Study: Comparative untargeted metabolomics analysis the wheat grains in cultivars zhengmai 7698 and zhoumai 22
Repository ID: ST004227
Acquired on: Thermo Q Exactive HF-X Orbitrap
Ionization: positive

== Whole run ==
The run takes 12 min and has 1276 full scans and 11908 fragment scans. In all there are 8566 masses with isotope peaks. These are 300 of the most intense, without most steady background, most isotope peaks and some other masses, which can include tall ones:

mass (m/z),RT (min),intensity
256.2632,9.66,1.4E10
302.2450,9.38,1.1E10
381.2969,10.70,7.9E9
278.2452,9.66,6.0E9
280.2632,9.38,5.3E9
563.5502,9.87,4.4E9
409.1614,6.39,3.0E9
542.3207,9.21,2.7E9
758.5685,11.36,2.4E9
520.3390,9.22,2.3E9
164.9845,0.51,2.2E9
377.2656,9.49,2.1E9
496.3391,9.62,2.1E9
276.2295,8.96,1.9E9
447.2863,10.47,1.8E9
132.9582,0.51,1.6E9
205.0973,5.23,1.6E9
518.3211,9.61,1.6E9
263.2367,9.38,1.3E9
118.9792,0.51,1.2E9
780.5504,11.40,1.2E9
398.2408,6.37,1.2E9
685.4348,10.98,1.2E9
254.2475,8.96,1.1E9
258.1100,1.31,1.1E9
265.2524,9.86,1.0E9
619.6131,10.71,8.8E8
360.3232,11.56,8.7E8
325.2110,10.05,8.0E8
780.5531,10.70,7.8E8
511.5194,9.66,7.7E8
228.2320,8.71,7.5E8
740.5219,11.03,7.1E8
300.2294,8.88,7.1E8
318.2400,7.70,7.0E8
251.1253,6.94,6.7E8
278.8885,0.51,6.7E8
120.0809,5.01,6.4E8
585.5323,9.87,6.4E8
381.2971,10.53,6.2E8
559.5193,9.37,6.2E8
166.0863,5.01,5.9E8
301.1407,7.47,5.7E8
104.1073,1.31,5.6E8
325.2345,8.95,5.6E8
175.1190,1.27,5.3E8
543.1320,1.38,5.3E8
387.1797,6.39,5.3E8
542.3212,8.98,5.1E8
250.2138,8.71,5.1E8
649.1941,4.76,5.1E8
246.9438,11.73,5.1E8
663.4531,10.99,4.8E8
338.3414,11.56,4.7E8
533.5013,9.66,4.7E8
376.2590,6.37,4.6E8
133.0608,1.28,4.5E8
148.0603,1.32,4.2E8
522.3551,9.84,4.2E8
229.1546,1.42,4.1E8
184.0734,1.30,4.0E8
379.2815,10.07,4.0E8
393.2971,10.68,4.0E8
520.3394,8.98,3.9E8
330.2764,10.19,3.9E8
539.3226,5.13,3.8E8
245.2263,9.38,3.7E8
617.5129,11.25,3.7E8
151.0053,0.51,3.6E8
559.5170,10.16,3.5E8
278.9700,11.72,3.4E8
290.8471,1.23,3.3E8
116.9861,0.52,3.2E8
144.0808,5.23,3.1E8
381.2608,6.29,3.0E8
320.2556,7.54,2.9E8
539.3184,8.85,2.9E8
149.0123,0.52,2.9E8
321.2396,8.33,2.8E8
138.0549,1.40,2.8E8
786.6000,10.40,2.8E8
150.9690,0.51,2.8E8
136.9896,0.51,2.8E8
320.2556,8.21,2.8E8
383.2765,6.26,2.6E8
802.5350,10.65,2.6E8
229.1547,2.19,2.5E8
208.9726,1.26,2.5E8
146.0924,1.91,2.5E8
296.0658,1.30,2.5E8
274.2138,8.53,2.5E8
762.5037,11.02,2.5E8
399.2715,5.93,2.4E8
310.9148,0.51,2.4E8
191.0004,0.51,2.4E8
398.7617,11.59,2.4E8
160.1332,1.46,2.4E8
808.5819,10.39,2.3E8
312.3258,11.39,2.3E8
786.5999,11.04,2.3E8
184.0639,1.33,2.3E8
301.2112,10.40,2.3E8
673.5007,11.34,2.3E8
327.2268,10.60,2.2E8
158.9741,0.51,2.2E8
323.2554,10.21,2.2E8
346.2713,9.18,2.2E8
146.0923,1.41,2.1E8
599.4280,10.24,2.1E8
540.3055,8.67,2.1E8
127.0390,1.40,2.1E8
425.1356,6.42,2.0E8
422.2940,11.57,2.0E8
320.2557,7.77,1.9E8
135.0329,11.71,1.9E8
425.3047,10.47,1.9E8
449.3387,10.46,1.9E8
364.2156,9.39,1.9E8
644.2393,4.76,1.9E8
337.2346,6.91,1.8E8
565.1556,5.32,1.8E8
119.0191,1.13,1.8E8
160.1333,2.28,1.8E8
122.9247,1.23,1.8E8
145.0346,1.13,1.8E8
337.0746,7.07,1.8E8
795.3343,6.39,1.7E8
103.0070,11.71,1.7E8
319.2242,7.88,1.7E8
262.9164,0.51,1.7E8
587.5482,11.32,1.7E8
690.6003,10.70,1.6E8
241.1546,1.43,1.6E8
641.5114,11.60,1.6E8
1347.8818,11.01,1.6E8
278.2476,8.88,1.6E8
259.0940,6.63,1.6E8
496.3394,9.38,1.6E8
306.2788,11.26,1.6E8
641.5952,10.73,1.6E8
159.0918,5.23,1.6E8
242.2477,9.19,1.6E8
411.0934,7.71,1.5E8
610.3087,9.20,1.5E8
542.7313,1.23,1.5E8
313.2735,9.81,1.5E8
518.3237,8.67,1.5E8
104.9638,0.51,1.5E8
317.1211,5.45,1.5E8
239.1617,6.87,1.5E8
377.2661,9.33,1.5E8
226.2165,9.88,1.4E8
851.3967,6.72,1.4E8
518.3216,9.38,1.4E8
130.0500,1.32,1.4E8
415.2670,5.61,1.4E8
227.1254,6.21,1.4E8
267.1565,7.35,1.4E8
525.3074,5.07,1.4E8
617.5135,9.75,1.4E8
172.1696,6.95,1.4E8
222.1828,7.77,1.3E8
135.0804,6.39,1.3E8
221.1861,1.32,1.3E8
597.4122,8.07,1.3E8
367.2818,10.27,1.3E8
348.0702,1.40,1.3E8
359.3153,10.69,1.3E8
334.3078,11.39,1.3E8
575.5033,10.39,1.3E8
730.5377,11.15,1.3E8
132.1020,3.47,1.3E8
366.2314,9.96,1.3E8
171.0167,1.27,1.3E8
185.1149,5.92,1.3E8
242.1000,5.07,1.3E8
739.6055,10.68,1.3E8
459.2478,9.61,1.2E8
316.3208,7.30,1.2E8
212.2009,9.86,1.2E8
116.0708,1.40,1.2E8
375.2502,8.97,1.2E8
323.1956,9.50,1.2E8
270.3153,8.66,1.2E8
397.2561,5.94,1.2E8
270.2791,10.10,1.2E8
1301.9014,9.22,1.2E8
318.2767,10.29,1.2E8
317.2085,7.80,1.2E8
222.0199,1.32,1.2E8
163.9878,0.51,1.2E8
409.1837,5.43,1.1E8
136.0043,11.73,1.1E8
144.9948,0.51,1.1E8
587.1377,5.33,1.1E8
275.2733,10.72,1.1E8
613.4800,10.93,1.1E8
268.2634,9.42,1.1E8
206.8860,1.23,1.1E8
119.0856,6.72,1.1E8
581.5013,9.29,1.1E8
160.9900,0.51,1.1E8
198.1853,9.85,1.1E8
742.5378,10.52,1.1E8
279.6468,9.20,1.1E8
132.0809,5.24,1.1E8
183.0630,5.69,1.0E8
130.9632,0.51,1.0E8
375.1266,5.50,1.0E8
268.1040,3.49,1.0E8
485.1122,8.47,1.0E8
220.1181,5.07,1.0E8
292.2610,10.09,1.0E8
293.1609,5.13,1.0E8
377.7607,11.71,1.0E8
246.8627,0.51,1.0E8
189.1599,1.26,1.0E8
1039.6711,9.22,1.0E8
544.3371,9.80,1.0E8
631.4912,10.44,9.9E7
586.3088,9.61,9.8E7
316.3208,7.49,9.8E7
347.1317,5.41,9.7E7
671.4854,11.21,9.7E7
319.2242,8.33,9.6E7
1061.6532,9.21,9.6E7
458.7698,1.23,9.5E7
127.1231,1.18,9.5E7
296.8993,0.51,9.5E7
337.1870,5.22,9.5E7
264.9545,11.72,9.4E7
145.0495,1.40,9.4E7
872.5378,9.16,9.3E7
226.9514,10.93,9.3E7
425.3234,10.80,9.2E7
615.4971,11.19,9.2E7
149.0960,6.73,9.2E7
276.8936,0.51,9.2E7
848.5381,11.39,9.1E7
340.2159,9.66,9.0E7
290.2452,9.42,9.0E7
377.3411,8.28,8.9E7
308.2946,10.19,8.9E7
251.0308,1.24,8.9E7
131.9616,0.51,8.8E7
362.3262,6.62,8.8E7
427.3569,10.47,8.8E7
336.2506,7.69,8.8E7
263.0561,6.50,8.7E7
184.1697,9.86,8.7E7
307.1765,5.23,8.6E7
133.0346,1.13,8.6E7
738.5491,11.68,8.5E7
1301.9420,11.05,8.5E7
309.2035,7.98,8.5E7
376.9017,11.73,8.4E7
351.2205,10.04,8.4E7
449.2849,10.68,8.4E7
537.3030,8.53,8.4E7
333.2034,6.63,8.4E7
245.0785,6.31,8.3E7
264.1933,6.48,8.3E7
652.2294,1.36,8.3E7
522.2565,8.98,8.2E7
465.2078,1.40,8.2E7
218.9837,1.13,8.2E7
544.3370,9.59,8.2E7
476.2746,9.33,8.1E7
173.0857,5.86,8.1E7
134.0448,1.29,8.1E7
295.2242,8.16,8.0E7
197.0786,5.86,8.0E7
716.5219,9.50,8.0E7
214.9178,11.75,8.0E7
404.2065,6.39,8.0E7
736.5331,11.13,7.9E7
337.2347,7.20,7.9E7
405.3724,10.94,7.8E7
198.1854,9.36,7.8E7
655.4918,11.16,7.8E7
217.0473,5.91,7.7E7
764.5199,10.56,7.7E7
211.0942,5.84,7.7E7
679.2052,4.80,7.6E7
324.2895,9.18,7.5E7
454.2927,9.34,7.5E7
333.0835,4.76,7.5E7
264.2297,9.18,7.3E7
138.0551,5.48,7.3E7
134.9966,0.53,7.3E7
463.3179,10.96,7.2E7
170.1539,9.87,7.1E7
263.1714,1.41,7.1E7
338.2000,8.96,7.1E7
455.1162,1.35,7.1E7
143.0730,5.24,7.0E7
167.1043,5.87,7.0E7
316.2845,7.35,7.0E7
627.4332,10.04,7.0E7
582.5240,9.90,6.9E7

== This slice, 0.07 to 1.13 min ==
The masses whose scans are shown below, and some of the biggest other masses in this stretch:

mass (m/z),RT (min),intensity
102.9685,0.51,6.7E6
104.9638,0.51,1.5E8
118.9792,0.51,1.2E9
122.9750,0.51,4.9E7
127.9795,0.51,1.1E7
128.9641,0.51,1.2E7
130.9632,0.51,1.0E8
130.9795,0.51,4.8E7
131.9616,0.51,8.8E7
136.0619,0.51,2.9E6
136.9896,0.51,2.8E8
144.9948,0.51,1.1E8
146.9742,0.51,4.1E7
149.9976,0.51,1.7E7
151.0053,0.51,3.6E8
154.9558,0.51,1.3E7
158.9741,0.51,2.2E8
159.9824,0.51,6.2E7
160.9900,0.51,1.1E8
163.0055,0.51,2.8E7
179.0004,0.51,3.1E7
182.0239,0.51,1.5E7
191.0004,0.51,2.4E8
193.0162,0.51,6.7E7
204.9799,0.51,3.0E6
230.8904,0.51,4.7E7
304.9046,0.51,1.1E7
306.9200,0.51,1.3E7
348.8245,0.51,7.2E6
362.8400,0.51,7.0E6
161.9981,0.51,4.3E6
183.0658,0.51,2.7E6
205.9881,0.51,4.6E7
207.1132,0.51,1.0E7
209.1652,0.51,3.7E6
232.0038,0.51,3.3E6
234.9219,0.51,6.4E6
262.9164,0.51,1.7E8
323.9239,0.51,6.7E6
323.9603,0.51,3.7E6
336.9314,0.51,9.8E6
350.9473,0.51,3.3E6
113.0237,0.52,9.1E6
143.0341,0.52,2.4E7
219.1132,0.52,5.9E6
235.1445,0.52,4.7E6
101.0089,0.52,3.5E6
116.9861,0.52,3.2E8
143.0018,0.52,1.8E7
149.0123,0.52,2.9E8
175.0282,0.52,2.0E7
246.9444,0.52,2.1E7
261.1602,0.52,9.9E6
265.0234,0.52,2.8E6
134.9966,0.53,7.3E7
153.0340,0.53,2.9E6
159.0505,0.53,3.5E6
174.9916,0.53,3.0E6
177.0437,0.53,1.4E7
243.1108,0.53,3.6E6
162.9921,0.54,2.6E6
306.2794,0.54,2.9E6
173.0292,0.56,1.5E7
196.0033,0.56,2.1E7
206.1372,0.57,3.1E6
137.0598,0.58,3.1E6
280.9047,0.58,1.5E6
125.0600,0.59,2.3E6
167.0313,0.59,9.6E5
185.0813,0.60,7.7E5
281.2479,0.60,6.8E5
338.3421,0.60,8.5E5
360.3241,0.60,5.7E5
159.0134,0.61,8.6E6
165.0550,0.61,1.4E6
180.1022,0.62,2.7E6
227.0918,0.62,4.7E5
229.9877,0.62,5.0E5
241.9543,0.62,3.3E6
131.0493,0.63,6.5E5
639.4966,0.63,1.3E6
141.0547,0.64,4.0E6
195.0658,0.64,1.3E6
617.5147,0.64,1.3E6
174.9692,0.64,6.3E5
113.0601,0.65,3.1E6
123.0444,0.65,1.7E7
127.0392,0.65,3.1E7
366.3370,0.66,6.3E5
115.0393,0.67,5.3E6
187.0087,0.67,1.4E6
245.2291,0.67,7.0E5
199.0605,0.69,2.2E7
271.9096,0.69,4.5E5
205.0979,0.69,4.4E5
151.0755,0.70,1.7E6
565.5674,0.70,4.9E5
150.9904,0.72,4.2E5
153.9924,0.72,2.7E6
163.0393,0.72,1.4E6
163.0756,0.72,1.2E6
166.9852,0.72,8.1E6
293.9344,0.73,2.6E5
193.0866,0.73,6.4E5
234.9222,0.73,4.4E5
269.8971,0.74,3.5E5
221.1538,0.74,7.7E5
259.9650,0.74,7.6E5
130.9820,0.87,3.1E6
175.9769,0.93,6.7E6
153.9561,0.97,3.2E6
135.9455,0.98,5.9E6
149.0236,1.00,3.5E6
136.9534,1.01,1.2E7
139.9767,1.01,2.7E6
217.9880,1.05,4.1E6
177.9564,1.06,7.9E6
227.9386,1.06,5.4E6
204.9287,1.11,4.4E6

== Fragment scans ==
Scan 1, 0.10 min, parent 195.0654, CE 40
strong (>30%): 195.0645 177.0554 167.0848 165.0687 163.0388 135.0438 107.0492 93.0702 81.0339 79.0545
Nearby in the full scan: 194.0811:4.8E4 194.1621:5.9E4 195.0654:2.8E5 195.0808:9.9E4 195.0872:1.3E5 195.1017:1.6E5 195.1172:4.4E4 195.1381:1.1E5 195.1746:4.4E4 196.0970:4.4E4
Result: Composition C10H11O4+; not identified further. (p = 1.00).
Ranked candidates for C10H10O4 [M+H]+: Methyl 2,5-dihydroxycinnamate, COC(=O)C=Cc1cc(O)ccc1O, p=0.35; not listed, p=0.65
Assigned peaks: 79.0545 C6H7+; 81.0339 C5H5O+; 93.0702 C7H9+; 107.0492 C7H7O+ (loss of C3H4O3); 135.0438 C8H7O2+ (loss of C2H4O2); 163.0388 C9H7O3+ (loss of CH4O); 177.0554 C10H9O3+ (loss of H2O); 195.0645 C10H11O4+ precursor

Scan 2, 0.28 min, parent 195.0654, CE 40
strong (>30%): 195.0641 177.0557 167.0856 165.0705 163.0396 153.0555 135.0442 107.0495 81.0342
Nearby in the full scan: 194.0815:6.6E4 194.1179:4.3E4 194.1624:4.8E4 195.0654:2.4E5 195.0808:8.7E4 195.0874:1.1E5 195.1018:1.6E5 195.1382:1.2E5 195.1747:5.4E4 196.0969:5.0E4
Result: Composition C10H11O4+; not identified further. (p = 1.00).
Ranked candidates for C10H10O4 [M+H]+: Methyl 2,5-dihydroxycinnamate, COC(=O)C=Cc1cc(O)ccc1O, p=0.35; not listed, p=0.65
Assigned peaks: 81.0342 C5H5O+; 107.0495 C7H7O+ (loss of C3H4O3); 135.0442 C8H7O2+ (loss of C2H4O2); 153.0555 C8H9O3+ (loss of C2H2O); 163.0396 C9H7O3+ (loss of CH4O); 177.0557 C10H9O3+ (loss of H2O); 195.0641 C10H11O4+ precursor

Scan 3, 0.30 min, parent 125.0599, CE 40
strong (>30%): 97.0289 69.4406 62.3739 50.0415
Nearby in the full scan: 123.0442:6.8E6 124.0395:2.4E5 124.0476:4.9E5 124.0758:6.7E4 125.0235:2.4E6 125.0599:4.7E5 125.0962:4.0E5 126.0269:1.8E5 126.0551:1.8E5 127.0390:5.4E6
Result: Composition C7H9O2+; not identified further. May be an in-source fragment. Much of the strong signal is not assigned to this ion. The spectrum may be mixed.

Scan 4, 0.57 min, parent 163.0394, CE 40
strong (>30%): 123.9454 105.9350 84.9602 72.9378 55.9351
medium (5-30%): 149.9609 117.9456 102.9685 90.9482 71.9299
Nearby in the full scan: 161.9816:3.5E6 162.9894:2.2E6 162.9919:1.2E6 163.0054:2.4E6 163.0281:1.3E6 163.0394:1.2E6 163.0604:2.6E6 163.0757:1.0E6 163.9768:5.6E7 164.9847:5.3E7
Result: Reads as inorganic or metal-containing ion. (p = 0.80) The spectrum may be mixed.

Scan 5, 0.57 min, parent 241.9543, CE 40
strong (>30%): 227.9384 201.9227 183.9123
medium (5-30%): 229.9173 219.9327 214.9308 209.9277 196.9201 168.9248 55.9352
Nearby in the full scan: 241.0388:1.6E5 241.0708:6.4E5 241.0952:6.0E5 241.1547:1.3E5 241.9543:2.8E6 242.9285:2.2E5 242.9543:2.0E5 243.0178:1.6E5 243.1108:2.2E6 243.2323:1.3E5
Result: Reads as inorganic or metal-containing ion. (p = 0.80)

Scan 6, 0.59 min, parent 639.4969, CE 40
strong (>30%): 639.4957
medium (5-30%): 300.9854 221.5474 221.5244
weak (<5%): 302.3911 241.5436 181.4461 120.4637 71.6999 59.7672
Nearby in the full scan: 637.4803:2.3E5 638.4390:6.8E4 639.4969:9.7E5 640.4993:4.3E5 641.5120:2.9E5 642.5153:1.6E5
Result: Best ion formula, uncertain: C39H68NaO5+. Another ion of the same compound would help confirm this.

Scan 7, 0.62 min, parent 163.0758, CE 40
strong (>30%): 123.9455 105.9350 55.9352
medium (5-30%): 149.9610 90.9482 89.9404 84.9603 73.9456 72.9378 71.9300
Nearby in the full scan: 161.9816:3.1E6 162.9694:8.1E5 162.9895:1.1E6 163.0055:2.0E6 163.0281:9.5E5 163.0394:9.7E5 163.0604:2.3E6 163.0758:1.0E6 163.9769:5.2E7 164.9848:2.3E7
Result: Best ion formula, uncertain: C10H11O2+. Much of the strong signal is not assigned to this ion. The spectrum may be mixed.

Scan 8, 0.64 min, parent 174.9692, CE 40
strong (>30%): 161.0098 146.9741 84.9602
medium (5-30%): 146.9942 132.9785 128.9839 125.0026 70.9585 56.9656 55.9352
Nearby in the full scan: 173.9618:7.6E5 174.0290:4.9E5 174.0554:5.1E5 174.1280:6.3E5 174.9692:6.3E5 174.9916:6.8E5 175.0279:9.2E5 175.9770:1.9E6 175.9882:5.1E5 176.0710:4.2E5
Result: Mass differences fit CO to 146.9741. The spectrum may be mixed.

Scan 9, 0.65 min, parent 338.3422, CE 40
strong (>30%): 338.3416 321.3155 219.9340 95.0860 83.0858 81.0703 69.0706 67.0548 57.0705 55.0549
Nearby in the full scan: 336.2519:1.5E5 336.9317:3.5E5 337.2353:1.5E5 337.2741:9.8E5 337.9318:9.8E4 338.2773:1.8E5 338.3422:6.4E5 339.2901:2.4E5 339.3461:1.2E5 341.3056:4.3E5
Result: Composition C22H44NO+; not identified further. (p = 1.00). Likely class: Fatty Acyls.
Assigned peaks: 55.0549 C4H7+; 57.0705 C4H9+; 67.0548 C5H7+; 69.0706 C5H9+; 81.0703 C6H9+; 83.0858 C6H11+; 95.0860 C7H11+; 321.3155 C22H41O+ (loss of NH3); 338.3416 C22H44NO+ precursor

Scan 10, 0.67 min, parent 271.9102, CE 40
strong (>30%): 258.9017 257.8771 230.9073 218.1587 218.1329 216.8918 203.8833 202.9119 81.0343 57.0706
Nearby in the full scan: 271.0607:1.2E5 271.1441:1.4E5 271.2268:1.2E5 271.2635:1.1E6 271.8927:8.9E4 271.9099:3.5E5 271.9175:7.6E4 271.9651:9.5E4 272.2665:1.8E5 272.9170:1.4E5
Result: Reads as inorganic or metal-containing ion. (p = 0.80) The spectrum may be mixed.

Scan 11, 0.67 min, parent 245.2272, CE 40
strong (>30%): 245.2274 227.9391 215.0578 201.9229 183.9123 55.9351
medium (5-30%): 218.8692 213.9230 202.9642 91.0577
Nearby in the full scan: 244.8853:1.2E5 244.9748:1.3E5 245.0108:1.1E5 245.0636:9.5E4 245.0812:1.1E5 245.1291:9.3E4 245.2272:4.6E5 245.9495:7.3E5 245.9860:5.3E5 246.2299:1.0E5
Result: Unassigned. The spectrum may be mixed.

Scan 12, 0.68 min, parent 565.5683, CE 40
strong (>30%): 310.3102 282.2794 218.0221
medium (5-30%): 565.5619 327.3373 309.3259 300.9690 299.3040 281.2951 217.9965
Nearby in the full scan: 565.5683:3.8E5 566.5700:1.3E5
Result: Tentatively N-[2-(hexadecanoylamino)ethyl]octadecanamide, CCCCCCCCCCCCCCCCCC(=O)NCCNC(=O)CCCCCCCCCCCCCCC or a related isomer (C36H72N2O2, [M+H]+). (p = 0.51).
Ranked candidates for C36H72N2O2 [M+H]+: N-[2-(hexadecanoylamino)ethyl]octadecanamide, CCCCCCCCCCCCCCCCCC(=O)NCCNC(=O)CCCCCCCCCCCCCCC, p=0.41; not listed, p=0.59
Assigned peaks: 281.2951 C18H37N2+; 282.2794 C18H36NO+; 309.3259 C20H41N2+; 310.3102 C20H40NO+; 327.3373 C20H43N2O+; 565.5619 C36H73N2O2+ precursor

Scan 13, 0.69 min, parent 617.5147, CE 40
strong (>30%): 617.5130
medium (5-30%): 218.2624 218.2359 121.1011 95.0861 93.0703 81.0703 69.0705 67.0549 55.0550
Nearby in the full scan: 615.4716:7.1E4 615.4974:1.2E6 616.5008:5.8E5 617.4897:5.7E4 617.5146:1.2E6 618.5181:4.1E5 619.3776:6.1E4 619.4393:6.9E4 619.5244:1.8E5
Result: Best ion formula, uncertain: C39H69O5+. (p = 0.78).
Assigned peaks: 55.0550 C4H7+; 67.0549 C5H7+; 69.0705 C5H9+; 81.0703 C6H9+; 93.0703 C7H9+; 95.0861 C7H11+; 121.1011 C9H13+; 617.5130 C39H69O5+ precursor

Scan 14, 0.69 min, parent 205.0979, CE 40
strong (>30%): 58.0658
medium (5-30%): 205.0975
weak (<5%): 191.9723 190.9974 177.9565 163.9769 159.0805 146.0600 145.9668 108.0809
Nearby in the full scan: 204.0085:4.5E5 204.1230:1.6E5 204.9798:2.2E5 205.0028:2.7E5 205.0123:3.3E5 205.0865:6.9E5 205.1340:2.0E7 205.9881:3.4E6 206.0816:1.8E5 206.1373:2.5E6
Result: Composition C11H13N2O2+; not identified further. (p = 0.95).
Assigned peaks: 58.0658 C3H8N+; 205.0975 C11H13N2O2+ precursor

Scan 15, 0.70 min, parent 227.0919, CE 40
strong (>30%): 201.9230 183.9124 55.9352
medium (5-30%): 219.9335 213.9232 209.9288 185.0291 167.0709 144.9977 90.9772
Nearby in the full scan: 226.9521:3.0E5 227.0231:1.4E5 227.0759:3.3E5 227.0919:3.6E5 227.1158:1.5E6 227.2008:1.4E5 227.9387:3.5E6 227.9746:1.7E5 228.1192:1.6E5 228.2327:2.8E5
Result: Best ion formula, uncertain: C11H15O5+. This spectrum alone may not be enough to confirm it. Much of the strong signal is not assigned to this ion. The spectrum may be mixed.

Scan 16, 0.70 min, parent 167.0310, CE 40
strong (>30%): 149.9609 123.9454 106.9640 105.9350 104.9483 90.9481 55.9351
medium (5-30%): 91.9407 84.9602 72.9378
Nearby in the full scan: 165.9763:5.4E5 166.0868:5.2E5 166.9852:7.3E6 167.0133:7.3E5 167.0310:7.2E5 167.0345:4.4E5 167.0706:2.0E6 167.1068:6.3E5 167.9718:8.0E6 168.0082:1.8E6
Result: Reads as inorganic or metal-containing ion. (p = 0.80) The spectrum may be mixed.

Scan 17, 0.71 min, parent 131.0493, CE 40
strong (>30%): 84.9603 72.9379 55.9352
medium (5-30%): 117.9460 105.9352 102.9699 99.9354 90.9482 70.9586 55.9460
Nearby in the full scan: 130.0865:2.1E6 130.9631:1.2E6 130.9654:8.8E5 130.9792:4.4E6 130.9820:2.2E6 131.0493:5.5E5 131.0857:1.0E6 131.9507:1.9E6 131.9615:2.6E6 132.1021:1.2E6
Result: Reads as inorganic or metal-containing ion. (p = 0.80) The spectrum may be mixed.

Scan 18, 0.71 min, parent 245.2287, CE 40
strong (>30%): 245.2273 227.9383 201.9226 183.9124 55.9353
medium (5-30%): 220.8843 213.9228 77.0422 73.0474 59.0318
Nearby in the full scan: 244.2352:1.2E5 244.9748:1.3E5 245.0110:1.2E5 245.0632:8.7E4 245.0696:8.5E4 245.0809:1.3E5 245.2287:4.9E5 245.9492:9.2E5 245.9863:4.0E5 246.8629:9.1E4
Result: Not annotated. The spectrum may be mixed.

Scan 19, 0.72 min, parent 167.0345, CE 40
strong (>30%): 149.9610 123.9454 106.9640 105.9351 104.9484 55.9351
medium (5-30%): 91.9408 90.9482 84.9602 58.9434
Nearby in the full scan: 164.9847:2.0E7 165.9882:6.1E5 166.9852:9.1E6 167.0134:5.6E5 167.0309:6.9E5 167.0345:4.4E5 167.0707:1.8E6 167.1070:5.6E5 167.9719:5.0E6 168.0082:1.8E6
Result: Reads as inorganic or metal-containing ion. (p = 0.80) The spectrum may be mixed.

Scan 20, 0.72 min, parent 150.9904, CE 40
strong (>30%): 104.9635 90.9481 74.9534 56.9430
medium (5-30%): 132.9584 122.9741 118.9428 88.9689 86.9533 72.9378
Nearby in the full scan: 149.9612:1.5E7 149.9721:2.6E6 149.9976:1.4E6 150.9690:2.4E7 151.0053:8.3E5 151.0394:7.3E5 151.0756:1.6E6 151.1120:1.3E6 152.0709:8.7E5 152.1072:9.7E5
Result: Reads as inorganic or metal-containing ion. (p = 0.80) The spectrum may be mixed.

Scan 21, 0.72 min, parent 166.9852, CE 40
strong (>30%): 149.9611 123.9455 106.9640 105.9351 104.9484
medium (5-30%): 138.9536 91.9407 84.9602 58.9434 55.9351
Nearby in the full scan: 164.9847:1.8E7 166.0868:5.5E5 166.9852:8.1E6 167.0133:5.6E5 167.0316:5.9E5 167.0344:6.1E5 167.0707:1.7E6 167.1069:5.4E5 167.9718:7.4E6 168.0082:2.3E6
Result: Reads as inorganic or metal-containing ion. (p = 0.80)

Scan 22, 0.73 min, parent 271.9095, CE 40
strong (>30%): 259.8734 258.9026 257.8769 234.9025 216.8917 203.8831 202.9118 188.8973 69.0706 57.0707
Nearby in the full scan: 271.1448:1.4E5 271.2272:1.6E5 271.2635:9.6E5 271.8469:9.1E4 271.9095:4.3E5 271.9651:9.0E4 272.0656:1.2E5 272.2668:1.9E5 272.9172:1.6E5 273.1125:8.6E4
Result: Reads as inorganic or metal-containing ion. (p = 0.80) The spectrum may be mixed.

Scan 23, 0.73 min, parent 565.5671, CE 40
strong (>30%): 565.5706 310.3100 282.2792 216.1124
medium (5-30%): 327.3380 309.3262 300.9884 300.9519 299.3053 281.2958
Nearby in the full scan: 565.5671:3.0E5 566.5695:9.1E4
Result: Tentatively N-[2-(hexadecanoylamino)ethyl]octadecanamide, CCCCCCCCCCCCCCCCCC(=O)NCCNC(=O)CCCCCCCCCCCCCCC or a related isomer (C36H72N2O2, [M+H]+). (p = 0.52). Likely class: Fatty Acyls.
Ranked candidates for C36H72N2O2 [M+H]+: N-[2-(hexadecanoylamino)ethyl]octadecanamide, CCCCCCCCCCCCCCCCCC(=O)NCCNC(=O)CCCCCCCCCCCCCCC, p=0.43; not listed, p=0.57
Assigned peaks: 281.2958 C18H37N2+; 282.2792 C18H36NO+; 299.3053 C18H39N2O+; 309.3262 C20H41N2+; 310.3100 C20H40NO+; 327.3380 C20H43N2O+; 565.5706 C36H73N2O2+ precursor

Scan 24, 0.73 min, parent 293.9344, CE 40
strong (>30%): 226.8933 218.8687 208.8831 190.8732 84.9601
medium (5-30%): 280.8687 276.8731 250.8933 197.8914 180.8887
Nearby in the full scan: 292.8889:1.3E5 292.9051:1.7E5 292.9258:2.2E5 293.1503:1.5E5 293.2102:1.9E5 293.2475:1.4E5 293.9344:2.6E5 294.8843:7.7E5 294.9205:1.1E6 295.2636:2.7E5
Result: Reads as inorganic or metal-containing ion. (p = 0.80) The spectrum may be mixed.

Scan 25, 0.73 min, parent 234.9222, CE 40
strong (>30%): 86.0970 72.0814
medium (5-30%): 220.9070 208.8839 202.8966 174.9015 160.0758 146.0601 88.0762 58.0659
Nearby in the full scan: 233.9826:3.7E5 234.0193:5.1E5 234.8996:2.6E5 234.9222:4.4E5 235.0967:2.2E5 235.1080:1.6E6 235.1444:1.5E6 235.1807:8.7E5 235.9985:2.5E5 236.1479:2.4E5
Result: Reads as inorganic or metal-containing ion. This scan alone may not settle the call. (p = 0.78) The spectrum may be mixed.

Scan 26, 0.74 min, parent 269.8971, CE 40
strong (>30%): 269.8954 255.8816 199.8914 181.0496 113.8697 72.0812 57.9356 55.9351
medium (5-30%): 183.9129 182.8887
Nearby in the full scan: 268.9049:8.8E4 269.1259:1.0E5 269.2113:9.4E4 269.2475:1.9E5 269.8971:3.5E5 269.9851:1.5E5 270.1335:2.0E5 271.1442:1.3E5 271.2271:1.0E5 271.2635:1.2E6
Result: Reads as inorganic or metal-containing ion. (p = 0.80) The spectrum may be mixed.

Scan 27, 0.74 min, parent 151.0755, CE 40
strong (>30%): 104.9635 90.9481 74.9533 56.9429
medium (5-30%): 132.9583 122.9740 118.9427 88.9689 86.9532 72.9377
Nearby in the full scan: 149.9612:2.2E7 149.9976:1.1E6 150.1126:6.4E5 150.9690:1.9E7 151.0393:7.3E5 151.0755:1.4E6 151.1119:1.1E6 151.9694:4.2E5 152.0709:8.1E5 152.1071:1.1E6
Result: Reads as inorganic or metal-containing ion. (p = 0.80) The spectrum may be mixed.

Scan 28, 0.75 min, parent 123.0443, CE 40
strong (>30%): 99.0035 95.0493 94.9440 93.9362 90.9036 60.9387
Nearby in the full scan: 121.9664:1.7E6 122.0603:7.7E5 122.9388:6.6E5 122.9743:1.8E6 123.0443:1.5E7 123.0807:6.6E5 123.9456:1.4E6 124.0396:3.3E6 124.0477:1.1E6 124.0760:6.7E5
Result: Composition C7H7O2+; not identified further. May be an in-source fragment. Much of the strong signal is not assigned to this ion.

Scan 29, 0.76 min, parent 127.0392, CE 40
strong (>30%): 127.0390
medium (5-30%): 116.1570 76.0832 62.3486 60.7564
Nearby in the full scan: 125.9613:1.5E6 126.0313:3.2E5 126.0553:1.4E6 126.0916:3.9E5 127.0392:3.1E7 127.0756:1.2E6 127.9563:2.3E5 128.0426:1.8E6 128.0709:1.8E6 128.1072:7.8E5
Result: Best ion formula, uncertain: C6H7O3+. May be an in-source fragment.

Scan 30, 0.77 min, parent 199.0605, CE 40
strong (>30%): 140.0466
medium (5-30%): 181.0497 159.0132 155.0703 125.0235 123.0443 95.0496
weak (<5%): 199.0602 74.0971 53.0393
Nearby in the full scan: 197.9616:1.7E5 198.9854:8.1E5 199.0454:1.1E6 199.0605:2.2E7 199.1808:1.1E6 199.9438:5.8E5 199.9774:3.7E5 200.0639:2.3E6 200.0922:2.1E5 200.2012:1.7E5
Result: C9H10O5, seen as [M+H]+. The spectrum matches Syringic acid, c1(OC)cc(C(=O)O)cc(OC)c1O (MSI level 2). (Benzene and substituted derivatives).
Assigned peaks: 95.0496 C6H7O+; 123.0443 C7H7O2+ (loss of C2H4O3); 125.0235 C6H5O3+ (loss of C3H6O2); 140.0466 C7H8O3+•; 155.0703 C8H11O3+ (loss of CO2); 181.0497 C9H9O4+ (loss of H2O); 199.0602 C9H11O5+ precursor

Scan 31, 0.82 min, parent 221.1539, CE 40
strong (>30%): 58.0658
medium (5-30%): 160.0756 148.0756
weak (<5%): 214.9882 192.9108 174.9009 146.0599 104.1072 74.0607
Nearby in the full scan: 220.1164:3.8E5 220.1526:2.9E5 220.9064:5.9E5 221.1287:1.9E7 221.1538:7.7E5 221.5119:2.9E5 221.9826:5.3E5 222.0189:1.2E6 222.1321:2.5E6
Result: Best ion formula, uncertain: C14H21O2+. This spectrum alone may not be enough to confirm it. The spectrum may be mixed.

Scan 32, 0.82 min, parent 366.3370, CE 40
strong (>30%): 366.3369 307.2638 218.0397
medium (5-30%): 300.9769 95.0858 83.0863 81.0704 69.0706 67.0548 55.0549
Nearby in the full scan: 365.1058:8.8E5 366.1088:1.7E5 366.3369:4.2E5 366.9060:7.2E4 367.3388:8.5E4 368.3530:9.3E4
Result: Best ion formula, uncertain: C23H44NO2+. (p = 0.74).
Assigned peaks: 55.0549 C4H7+; 67.0548 C5H7+; 69.0706 C5H9+; 81.0704 C6H9+; 83.0863 C6H11+; 95.0858 C7H11+; 307.2638 C20H35O2+ (loss of C3H9N); 366.3369 C23H44NO2+ precursor

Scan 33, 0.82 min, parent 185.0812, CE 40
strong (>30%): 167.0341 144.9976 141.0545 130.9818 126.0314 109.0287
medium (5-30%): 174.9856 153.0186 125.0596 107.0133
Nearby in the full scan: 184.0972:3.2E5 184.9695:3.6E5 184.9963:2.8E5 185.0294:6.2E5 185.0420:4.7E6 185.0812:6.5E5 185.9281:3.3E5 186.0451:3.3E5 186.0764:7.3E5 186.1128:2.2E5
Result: Best ion formula, uncertain: C9H13O4+. This spectrum alone may not be enough to confirm it. (p = 0.67) The spectrum may be mixed.
Assigned peaks: 109.0287 C6H5O2+ (loss of C3H8O2); 125.0596 C7H9O2+ (loss of C2H4O2); 126.0314 C6H6O3+•; 141.0545 C7H9O3+ (loss of C2H4O)

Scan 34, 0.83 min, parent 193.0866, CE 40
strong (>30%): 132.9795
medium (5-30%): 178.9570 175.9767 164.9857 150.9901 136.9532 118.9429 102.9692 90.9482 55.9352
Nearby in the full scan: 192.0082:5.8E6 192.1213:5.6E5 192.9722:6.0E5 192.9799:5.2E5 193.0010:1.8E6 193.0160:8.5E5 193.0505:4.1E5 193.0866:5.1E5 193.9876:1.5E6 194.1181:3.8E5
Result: Probably not a sample metabolite as such: calcium adduct ion, CaC6H16N3Na+. (p = 0.57) The spectrum may be mixed.

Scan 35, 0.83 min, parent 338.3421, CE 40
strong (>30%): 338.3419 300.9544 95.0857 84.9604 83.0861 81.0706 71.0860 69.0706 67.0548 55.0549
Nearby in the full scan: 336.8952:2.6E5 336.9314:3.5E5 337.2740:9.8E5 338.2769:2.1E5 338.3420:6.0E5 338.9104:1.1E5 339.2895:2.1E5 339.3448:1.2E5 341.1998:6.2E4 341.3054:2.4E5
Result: Best ion formula, uncertain: C22H44NO+. (p = 0.80).
Assigned peaks: 55.0549 C4H7+; 67.0548 C5H7+; 69.0706 C5H9+; 71.0860 C5H11+; 81.0706 C6H9+; 83.0861 C6H11+; 95.0857 C7H11+; 338.3419 C22H44NO+ precursor

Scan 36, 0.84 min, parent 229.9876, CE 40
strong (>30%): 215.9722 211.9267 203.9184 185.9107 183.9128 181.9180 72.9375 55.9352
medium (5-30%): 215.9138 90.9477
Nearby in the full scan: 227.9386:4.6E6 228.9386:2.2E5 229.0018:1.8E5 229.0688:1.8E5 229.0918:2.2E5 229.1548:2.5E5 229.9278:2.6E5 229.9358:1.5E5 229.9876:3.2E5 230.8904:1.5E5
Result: Reads as inorganic or metal-containing ion. (p = 0.80) The spectrum may be mixed.

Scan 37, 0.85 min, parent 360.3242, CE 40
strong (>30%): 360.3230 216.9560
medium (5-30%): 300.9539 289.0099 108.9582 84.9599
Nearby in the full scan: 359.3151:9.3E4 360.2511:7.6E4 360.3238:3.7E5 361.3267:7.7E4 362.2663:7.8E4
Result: Best ion formula, uncertain: C22H43NNaO+. Another ion of the same compound would help confirm this. Much of the strong signal is not assigned to this ion.

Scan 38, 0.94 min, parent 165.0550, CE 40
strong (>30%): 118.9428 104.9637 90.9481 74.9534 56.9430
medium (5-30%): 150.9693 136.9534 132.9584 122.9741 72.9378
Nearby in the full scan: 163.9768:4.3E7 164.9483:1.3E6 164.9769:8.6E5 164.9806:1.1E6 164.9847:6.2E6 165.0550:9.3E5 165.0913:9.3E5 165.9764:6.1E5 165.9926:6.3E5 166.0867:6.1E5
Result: Reads as inorganic or metal-containing ion. (p = 0.80) The spectrum may be mixed.

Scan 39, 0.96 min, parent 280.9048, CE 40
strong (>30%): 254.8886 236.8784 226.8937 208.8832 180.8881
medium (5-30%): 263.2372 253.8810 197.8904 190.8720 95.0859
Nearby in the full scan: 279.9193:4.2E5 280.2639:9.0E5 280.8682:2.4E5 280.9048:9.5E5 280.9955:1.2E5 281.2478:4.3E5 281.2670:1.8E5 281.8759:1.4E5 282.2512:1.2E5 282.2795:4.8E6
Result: Reads as inorganic or metal-containing ion. (p = 0.80) The spectrum may be mixed.

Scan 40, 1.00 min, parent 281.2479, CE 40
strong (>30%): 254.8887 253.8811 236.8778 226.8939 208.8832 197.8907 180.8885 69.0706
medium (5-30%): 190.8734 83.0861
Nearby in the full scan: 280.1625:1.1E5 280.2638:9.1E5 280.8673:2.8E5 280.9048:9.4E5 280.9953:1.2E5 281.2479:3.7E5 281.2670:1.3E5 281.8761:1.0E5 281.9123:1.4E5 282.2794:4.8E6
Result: Composition C18H33O2+; not identified further. Another ion of the same compound would help confirm this. Much of the strong signal is not assigned to this ion. The spectrum may be mixed.

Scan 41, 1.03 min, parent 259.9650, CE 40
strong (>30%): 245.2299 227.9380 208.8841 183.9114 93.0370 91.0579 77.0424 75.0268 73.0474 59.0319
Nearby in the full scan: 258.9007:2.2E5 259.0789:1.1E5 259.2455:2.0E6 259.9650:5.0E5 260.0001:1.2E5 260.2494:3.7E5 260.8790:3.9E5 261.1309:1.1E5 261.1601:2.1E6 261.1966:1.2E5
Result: Probably not a sample metabolite as such: iron adduct ion, FeC4H12O7S+. (p = 0.86) The spectrum may be mixed.

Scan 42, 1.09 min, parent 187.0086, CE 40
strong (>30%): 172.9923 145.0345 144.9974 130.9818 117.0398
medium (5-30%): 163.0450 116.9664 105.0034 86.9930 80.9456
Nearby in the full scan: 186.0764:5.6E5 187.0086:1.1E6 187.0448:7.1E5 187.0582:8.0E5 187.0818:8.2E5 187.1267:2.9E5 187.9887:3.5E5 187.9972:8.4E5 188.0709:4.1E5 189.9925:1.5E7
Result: Probably not a sample metabolite as such: magnesium adduct ion, MgC6H6NO3Na+. (p = 0.53) The spectrum may be mixed.

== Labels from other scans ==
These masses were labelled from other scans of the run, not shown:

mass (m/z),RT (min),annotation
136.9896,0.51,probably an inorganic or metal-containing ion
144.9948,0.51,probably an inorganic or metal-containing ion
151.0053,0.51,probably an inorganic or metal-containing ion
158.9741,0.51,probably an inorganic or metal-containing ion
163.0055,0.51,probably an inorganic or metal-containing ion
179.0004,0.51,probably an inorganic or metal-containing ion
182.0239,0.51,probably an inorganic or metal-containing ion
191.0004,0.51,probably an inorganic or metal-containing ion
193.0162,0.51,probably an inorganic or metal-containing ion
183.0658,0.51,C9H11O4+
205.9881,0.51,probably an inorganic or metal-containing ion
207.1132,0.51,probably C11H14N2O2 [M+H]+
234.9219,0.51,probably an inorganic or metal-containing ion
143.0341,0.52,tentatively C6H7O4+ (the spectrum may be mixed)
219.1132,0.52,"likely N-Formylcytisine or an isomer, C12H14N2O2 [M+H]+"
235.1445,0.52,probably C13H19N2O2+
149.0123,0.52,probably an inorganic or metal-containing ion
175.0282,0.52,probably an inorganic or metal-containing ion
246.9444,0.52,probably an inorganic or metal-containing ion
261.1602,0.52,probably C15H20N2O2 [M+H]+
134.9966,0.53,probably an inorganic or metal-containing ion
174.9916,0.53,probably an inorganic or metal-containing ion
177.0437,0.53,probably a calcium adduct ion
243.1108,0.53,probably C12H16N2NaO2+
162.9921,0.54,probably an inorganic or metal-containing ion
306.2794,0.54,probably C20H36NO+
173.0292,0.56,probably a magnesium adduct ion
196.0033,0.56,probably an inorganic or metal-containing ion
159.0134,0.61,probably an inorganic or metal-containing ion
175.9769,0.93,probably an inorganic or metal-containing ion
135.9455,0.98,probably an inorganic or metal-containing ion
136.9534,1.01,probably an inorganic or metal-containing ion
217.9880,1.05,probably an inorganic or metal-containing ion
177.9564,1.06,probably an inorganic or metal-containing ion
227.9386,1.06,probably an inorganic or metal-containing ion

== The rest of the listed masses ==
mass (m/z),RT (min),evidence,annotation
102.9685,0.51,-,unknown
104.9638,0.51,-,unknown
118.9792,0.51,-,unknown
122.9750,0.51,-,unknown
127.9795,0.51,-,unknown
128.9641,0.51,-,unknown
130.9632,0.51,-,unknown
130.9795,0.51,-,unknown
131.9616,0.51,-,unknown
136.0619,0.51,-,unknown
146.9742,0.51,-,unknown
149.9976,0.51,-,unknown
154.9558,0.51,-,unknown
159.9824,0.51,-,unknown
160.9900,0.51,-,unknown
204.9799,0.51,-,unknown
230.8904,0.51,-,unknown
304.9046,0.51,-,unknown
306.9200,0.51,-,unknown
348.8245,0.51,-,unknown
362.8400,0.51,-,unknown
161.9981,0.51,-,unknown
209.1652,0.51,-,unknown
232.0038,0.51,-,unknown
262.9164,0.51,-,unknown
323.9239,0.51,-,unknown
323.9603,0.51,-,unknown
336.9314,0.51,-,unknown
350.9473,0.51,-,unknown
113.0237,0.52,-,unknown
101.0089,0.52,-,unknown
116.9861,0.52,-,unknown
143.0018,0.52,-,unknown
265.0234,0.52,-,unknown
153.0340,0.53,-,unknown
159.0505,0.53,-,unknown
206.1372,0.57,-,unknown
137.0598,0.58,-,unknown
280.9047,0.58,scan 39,probably an inorganic or metal-containing ion
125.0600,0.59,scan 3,probably C7H9O2+ (the spectrum may be mixed)
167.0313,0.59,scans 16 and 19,probably an inorganic or metal-containing ion
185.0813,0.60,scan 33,tentatively C9H13O4+ (the spectrum may be mixed)
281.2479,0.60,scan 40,probably C18H33O2+ (the spectrum may be mixed)
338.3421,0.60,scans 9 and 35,C22H44NO+
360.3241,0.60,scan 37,tentatively C22H43NNaO+ (the spectrum may be mixed)
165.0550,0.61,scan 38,probably an inorganic or metal-containing ion
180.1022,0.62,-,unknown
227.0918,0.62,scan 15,tentatively C11H15O5+ (the spectrum may be mixed)
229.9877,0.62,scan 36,probably an inorganic or metal-containing ion
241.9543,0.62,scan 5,probably an inorganic or metal-containing ion
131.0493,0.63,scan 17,probably an inorganic or metal-containing ion
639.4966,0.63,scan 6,tentatively C39H68NaO5+
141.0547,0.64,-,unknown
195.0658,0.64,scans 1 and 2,C10H11O4+
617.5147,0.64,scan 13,tentatively C39H69O5+
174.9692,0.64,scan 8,unknown
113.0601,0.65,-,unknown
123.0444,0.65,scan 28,probably C7H7O2+ (the spectrum may be mixed)
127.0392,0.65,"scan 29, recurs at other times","tentatively C6H7O3+ (perhaps background, or a peak's tail)"
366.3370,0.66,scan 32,tentatively C23H44NO2+
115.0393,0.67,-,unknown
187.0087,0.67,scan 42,probably a magnesium adduct ion
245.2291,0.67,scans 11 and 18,unknown
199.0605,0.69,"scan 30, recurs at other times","putatively Syringic acid, C9H10O5 [M+H]+ (perhaps background, or a peak's tail)"
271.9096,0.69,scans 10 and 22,probably an inorganic or metal-containing ion
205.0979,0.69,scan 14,C11H13N2O2+
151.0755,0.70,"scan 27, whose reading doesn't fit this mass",unknown
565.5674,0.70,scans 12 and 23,"tentatively N-[2-(hexadecanoylamino)ethyl]octadecanamide or an isomer, C36H72N2O2 [M+H]+, usually a lab contaminant"
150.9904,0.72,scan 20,probably an inorganic or metal-containing ion
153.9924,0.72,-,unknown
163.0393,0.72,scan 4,probably an inorganic or metal-containing ion
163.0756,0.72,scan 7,tentatively C10H11O2+ (the spectrum may be mixed)
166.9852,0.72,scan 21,probably an inorganic or metal-containing ion
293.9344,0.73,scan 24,probably an inorganic or metal-containing ion
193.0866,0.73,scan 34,probably a calcium adduct ion
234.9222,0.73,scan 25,probably an inorganic or metal-containing ion
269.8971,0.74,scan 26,probably an inorganic or metal-containing ion
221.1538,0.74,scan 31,tentatively C14H21O2+ (the spectrum may be mixed)
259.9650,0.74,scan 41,probably an iron adduct ion
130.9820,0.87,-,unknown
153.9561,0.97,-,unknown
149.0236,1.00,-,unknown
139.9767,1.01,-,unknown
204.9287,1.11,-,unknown